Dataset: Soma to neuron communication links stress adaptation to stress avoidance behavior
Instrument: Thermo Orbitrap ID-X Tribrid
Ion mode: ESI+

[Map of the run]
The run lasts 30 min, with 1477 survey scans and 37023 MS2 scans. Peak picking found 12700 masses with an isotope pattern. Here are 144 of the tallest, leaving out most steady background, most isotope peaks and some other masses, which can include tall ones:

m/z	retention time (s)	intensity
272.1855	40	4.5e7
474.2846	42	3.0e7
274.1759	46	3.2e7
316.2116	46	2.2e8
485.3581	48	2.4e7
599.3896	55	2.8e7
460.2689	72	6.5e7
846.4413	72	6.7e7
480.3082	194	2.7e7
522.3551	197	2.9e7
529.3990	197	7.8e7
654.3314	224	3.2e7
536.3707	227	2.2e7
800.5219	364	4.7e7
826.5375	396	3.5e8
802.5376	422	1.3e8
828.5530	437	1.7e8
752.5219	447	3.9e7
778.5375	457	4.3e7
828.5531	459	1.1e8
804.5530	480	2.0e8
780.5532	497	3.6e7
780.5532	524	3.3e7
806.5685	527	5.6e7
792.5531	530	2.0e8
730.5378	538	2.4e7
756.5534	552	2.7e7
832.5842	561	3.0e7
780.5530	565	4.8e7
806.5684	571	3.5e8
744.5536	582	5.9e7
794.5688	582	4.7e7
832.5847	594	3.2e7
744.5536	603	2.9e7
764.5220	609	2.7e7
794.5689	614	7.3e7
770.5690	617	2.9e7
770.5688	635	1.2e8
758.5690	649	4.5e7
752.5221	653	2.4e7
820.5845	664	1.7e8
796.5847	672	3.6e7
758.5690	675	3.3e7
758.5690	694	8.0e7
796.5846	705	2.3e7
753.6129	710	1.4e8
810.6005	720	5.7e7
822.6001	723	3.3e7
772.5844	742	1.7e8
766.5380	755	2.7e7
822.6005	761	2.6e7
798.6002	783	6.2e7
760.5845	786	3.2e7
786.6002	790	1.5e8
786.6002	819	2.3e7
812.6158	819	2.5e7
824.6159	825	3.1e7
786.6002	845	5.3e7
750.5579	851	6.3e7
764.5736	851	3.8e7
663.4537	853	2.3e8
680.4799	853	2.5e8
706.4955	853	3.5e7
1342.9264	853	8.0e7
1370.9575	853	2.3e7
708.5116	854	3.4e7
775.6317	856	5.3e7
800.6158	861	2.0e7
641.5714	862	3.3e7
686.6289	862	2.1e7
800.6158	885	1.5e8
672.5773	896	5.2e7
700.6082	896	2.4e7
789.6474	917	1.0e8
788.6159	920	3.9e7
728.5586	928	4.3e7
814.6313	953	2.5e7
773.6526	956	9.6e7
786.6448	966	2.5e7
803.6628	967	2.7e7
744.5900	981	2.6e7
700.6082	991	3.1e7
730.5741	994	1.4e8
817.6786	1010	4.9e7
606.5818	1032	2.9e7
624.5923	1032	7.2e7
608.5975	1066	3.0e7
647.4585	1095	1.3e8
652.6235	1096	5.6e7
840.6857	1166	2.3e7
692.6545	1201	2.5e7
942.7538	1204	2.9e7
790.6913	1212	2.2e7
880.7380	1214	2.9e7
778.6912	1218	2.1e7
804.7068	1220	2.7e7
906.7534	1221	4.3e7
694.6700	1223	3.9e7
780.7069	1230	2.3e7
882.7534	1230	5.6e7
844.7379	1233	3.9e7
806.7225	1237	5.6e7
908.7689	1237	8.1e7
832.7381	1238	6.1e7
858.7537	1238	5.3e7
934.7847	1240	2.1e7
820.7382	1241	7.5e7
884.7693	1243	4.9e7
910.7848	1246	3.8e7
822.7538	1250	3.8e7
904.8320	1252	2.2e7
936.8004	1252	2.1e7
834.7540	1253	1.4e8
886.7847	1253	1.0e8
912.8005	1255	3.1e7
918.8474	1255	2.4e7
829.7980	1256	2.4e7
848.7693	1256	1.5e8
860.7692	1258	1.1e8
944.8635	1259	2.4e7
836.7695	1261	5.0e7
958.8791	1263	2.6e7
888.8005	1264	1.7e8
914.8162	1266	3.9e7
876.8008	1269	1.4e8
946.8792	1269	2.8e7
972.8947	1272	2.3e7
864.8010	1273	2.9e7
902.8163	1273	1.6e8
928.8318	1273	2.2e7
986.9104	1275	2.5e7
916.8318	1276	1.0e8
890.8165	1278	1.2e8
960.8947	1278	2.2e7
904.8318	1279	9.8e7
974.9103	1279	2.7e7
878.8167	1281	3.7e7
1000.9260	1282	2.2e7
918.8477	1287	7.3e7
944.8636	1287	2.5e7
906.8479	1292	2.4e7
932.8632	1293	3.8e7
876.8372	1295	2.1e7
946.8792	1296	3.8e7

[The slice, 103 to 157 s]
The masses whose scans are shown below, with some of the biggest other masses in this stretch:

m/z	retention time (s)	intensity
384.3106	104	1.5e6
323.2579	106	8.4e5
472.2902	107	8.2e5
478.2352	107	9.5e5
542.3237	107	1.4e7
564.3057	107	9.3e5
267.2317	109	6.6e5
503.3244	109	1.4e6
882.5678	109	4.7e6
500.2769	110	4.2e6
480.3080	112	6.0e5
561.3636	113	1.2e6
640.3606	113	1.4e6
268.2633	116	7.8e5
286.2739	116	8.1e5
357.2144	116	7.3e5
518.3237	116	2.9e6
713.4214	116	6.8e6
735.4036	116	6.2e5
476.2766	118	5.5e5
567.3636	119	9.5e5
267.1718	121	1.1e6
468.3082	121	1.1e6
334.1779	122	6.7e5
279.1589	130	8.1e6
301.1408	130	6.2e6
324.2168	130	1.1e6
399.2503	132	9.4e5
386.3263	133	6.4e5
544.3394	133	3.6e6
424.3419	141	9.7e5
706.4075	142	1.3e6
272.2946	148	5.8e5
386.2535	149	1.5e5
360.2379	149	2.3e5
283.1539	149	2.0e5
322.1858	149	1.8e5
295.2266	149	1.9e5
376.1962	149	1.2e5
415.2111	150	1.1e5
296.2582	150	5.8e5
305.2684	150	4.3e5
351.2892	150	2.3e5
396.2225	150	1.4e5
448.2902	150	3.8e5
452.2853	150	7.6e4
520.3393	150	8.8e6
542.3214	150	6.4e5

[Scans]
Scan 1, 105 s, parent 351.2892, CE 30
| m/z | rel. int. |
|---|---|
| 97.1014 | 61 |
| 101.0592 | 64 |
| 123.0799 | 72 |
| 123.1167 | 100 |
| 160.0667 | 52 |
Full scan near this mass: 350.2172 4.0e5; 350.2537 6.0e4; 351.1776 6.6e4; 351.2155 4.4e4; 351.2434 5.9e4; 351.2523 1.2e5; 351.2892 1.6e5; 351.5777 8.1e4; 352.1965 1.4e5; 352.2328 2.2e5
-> Best ion formula, uncertain: C22H39O3+. The spectrum may be mixed.
Chance of each structure for C22H38O3 [M+H]+: 0.18 3-[(E)-octadec-1-enyl]oxolane-2,5-dione, CCCCCCCCCCCCCCCCC=CC1CC(=O)OC1=O | 0.05 3-[(E)-octadec-2-enyl]oxolane-2,5-dione, CCCCCCCCCCCCCCCC=CCC1CC(=O)OC1=O | 0.04 3-octadec-1-en-3-yloxolane-2,5-dione, C=CC(CCCCCCCCCCCCCCC)C1CC(=O)OC1=O | 0.73 other
Peak assignments: 97.1014 C7H13+ | 101.0592 C5H9O2+ | 123.0799 C8H11O+ | 123.1167 C9H15+

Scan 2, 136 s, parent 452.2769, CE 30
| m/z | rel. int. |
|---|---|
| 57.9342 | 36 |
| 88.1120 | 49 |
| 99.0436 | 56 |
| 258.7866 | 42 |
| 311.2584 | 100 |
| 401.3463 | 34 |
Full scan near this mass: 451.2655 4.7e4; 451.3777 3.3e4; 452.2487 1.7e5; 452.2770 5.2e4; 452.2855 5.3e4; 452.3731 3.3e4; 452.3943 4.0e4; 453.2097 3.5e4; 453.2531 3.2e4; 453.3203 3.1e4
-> Probably LPE 16:1, C21H42NO7P, as [M+H]+. The spectrum may be mixed.
Peak assignments: 88.1120 C5H14N+ | 99.0436 C5H7O2+ | 311.2584 C19H35O3+ (C2H8NO4P lost)

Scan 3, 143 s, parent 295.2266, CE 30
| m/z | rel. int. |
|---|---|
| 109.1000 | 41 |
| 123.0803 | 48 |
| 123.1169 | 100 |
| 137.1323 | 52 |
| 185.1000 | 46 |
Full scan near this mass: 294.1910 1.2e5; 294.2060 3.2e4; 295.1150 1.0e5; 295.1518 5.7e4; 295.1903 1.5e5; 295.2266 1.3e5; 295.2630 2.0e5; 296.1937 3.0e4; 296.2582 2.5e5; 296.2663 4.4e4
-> The ion is C18H31O3+.
Peak assignments: 109.1000 C8H13+ (C10H18O3 lost) | 123.0803 C8H11O+ (C10H20O2 lost) | 123.1169 C9H15+ (C9H16O3 lost) | 137.1323 C10H17+ (C8H14O3 lost)

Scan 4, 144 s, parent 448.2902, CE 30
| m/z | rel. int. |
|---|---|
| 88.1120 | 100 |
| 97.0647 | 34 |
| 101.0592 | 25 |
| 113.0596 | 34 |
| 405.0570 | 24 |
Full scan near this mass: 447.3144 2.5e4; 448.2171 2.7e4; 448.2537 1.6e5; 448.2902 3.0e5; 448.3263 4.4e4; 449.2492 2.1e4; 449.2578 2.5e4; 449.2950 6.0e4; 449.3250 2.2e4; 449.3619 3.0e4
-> Formula only (level 4): ion C22H42NO8+; adduct uncertain.
Peak assignments: 97.0647 C6H9O+ | 101.0592 C5H9O2+ | 113.0596 C6H9O2+

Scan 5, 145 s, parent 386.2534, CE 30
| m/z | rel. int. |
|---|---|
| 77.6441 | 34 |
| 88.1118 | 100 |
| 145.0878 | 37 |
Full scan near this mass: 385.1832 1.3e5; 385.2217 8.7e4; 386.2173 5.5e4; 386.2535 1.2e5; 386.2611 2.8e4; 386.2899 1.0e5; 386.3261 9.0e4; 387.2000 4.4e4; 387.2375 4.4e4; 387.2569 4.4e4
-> Tentatively the lipid CAR 13:2;O2 (C20H35NO6, [M+H]+). This scan alone may not settle the call. The spectrum may be mixed.
Peak assignments: 88.1118 C5H14N+ | 145.0878 C10H11N+•

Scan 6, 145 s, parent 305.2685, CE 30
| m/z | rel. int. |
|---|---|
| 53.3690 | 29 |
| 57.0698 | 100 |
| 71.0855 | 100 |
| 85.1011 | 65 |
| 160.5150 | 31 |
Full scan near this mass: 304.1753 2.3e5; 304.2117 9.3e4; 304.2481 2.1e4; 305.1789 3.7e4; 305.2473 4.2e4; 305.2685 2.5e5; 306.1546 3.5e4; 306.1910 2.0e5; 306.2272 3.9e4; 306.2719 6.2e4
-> Likely formula C17H36O4 ([M+H]+, ion C17H37O4+).
Chance of each structure for C17H36O4 [M+H]+: 0.13 2-[2-(2-undecoxyethoxy)ethoxy]ethanol, CCCCCCCCCCCOCCOCCOCCO | 0.07 2-[2-[2-(8-methyldecoxy)ethoxy]ethoxy]ethanol, CCC(C)CCCCCCCOCCOCCOCCO | 0.80 other
Peak assignments: 57.0698 C4H9+ | 71.0855 C5H11+ | 85.1011 C6H13+

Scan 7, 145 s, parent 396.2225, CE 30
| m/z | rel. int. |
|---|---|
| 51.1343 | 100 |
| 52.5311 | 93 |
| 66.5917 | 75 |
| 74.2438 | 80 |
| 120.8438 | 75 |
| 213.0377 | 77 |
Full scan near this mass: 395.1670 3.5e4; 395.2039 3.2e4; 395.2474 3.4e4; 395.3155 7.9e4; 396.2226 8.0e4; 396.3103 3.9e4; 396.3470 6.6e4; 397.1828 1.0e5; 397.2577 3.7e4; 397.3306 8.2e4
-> Best ion formula, uncertain: C17H34NO9+. Another ion of the same compound would help confirm this. Some main peaks are unassigned, so the spectrum may be mixed. The spectrum may be mixed.

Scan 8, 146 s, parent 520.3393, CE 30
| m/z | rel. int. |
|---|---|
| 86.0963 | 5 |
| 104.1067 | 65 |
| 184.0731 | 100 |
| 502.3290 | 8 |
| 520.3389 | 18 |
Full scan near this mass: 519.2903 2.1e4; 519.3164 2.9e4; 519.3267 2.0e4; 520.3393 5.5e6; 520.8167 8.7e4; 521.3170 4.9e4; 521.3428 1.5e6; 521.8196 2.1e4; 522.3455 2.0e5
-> Fragments are those of a lysophosphatidylcholine. Mass fits LPC 18:2, C26H50NO7P, as [M+H]+.
Peak assignments: 86.0963 C5H12N+ | 104.1067 C5H14NO+ | 184.0731 C5H15NO4P+ | 502.3290 C26H49NO6P+ (H2O lost) | 520.3389 C26H51NO7P+ precursor

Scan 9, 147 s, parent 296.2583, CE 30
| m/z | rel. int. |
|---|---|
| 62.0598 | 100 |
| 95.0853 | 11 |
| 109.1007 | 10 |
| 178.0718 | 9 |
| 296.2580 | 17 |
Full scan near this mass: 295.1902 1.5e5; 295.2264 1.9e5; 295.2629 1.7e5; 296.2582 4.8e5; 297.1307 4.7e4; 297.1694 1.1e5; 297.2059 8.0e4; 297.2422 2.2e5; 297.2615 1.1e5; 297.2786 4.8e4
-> Tentatively the lipid NAE 16:2 (C18H33NO2, [M+H]+).
Peak assignments: 62.0598 C2H8NO+ | 95.0853 C7H11+ | 109.1007 C8H13+ (C10H21NO2 lost) | 296.2580 C18H34NO2+ precursor

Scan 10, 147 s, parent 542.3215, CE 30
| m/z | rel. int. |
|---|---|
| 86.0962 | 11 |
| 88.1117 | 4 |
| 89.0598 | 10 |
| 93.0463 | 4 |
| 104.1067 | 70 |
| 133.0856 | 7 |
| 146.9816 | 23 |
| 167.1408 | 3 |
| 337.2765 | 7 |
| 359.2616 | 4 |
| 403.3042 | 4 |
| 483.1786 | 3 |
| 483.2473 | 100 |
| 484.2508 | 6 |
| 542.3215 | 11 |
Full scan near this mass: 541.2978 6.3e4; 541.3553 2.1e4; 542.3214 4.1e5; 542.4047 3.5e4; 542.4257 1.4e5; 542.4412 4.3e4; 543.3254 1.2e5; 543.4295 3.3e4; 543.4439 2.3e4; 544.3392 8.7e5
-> Elutes with scan 8, and together they fit one molecule, C26H50NO7P, as [M+H]+ there and [M+Na]+ here. That would make the ion C26H50NNaO7P+.
Peak assignments: 86.0962 C5H12N+ | 88.1117 C5H14N+ | 104.1067 C5H14NO+ | 146.9816 C2H5NaO4P+ | 483.2473 C23H41NaO7P+ (C3H9N lost) | 542.3215 C26H50NNaO7P+ precursor

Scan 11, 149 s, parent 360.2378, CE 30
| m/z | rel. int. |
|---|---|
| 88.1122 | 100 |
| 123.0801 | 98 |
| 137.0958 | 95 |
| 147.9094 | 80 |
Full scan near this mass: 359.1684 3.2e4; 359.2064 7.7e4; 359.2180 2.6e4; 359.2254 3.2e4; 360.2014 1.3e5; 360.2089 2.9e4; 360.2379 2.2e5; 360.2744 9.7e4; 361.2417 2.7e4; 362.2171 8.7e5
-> Best ion formula, uncertain: C18H34NO6+. This scan alone may not settle the call. The spectrum may be mixed.
Peak assignments: 88.1122 C5H14N+ | 123.0801 C8H11O+ | 137.0958 C9H13O+

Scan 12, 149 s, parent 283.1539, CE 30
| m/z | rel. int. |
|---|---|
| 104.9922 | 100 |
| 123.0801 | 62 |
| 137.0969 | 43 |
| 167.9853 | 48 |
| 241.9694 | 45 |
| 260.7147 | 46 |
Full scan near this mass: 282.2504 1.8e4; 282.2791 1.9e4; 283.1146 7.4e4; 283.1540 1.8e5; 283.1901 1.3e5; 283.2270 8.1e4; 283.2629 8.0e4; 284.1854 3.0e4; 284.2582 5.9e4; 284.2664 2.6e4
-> The ion is C15H23O5+. This scan alone may not settle the call. Some main peaks are unassigned, so the spectrum may be mixed. The spectrum may be mixed.

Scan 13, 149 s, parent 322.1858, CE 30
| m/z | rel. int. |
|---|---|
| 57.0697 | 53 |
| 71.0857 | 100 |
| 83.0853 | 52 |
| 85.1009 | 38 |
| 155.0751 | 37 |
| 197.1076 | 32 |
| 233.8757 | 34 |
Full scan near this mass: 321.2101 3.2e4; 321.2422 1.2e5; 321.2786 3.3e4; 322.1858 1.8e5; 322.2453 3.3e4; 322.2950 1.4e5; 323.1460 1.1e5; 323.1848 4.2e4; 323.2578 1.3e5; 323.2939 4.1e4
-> Best ion formula, uncertain: C14H28NO7+. Another ion of the same compound would help confirm this. The spectrum may be mixed.
Peak assignments: 57.0697 C4H9+ | 71.0857 C5H11+ | 83.0853 C6H11+ | 85.1009 C6H13+

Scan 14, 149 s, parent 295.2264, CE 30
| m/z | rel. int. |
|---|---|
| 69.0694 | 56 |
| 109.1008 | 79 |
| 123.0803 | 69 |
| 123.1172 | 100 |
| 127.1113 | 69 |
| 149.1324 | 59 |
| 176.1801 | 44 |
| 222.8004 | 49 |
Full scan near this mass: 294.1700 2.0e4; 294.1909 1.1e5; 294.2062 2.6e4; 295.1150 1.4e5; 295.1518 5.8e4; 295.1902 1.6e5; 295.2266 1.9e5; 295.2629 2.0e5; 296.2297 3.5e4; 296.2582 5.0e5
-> Best ion formula, uncertain: C18H31O3+. The spectrum may be mixed.
Chance of each structure for C18H30O3 [M+H]+: 0.10 colneleic acid, CCCCCC=CC=COC=CCCCCCCC(=O)O | 0.06 ethyl 4,8,12-trimethyl-3-oxotrideca-7,11-dienoate, CCOC(=O)CC(=O)C(C)CCC=C(C)CCC=C(C)C | 0.84 other
Peak assignments: 69.0694 C5H9+ | 109.1008 C8H13+ (C10H18O3 lost) | 123.0803 C8H11O+ (C10H20O2 lost) | 123.1172 C9H15+ (C9H16O3 lost) | 127.1113 C8H15O+ (C10H16O2 lost) | 149.1324 C11H17+ (C7H14O3 lost)

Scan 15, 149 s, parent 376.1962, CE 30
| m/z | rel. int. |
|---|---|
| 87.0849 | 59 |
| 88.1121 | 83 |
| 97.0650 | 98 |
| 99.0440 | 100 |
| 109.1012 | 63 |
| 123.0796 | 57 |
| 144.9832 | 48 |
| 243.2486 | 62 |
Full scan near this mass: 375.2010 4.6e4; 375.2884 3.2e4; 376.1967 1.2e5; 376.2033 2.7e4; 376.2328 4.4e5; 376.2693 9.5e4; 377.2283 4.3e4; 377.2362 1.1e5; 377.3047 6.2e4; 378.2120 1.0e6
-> Best ion formula, uncertain: C17H30NO8+. This scan alone may not settle the call. The spectrum may be mixed.
Peak assignments: 97.0650 C6H9O+ | 99.0440 C5H7O2+ | 109.1012 C8H13+ | 123.0796 C8H11O+

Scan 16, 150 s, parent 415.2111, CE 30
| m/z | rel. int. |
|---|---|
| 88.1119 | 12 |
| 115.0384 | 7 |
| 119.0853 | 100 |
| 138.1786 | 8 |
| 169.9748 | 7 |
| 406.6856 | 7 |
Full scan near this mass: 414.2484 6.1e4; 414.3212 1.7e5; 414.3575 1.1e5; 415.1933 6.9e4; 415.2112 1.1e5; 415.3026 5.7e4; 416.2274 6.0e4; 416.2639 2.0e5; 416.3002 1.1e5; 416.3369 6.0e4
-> Best ion formula, uncertain: C24H31O6+. The spectrum may be mixed.
Chance of each structure: 0.26 Schizandrin, COc1cc2c(c(OC)c1OC)-c1c(cc(OC)c(OC)c1OC)CC(C)(O)C(C)C2 as [M+H-H2O]+ | 0.03 Dimethyldibenzylidene sorbitol, Cc1ccc(C2OC3COC(c4ccc(C)c(C)c4)OC3C(C(O)CO)O2)cc1C as [M+H]+ | 0.71 other
Peak assignments: 115.0384 C5H7O3+ | 119.0853 C9H11+

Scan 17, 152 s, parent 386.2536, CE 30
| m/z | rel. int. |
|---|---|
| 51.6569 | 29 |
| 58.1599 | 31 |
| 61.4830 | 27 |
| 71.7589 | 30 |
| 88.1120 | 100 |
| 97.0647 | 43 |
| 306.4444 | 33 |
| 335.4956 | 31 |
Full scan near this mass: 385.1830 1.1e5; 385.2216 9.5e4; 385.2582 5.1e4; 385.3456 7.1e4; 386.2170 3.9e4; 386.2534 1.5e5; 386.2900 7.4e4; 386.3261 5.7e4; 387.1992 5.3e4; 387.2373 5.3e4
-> Best ion formula, uncertain: C20H36NO6+. This scan alone may not settle the call. Some main peaks are unassigned, so the spectrum may be mixed. The spectrum may be mixed.

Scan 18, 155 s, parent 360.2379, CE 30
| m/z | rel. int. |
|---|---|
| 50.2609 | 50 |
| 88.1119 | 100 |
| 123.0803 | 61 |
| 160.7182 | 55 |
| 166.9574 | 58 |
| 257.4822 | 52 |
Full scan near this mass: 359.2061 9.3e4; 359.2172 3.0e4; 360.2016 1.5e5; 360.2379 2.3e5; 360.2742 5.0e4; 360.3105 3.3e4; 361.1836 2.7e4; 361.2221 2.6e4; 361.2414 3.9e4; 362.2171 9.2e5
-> Best ion formula, uncertain: C18H34NO6+. This scan alone may not settle the call. Some main peaks are unassigned, so the spectrum may be mixed. The spectrum may be mixed.

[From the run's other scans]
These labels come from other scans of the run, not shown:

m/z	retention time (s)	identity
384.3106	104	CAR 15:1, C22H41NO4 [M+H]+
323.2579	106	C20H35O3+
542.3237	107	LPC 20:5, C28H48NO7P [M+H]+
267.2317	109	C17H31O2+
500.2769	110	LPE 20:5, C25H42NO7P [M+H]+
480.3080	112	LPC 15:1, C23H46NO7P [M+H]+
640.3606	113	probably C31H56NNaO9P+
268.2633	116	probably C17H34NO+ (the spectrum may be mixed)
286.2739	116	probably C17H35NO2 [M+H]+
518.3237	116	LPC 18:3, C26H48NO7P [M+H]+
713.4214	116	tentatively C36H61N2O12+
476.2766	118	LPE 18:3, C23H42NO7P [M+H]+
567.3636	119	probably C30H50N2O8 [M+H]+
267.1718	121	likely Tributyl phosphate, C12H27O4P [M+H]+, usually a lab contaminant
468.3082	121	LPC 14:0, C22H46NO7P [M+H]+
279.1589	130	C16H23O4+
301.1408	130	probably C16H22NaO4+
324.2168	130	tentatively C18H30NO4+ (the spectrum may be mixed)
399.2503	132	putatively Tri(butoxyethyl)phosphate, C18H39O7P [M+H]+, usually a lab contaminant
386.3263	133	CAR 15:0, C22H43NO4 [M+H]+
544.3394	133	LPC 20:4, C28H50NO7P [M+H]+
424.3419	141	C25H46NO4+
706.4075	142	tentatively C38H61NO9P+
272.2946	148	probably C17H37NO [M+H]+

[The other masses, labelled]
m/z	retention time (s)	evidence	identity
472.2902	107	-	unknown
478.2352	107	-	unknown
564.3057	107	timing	probably [M+Na]+ of the molecule that gives 542.3237 (LPC 20:5)
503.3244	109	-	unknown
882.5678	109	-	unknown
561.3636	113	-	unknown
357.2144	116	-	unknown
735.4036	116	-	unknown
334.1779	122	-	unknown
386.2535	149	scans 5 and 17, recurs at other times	tentatively CAR 13:2;O2, C20H35NO6 [M+H]+ (the spectrum may be mixed) (perhaps background, or a peak's tail)
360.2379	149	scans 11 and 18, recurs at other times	tentatively C18H34NO6+ (the spectrum may be mixed) (perhaps background, or a peak's tail)
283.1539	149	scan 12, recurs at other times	probably C15H23O5+ (the spectrum may be mixed) (perhaps background, or a peak's tail)
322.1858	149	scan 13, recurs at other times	tentatively C14H28NO7+ (the spectrum may be mixed) (perhaps background, or a peak's tail)
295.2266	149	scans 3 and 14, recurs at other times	C18H31O3+ (perhaps background, or a peak's tail)
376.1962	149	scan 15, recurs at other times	tentatively C17H30NO8+ (the spectrum may be mixed) (perhaps background, or a peak's tail)
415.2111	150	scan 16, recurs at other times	tentatively C24H31O6+ (the spectrum may be mixed) (perhaps background, or a peak's tail)
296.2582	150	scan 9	tentatively NAE 16:2, C18H33NO2 [M+H]+
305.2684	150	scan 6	probably C17H36O4 [M+H]+
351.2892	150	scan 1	tentatively C22H39O3+ (the spectrum may be mixed)
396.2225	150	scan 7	tentatively C17H34NO9+ (the spectrum may be mixed)
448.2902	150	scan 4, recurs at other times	C22H42NO8+ (perhaps background, or a peak's tail)
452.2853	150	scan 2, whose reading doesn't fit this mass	unknown
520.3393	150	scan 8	LPC 18:2, C26H50NO7P [M+H]+
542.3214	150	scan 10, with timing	probably [M+Na]+ of the molecule that gives 520.3393 (LPC 18:2)

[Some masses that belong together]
- At 107 s, 2 masses probably come from one molecule, LPC 20:5 (C28H48NO7P): 542.3237 [M+H]+ and 564.3057 [M+Na]+.
- At 150 s, 2 masses probably come from one molecule, LPC 18:2 (C26H50NO7P): 520.3393 [M+H]+ and 542.3214 [M+Na]+.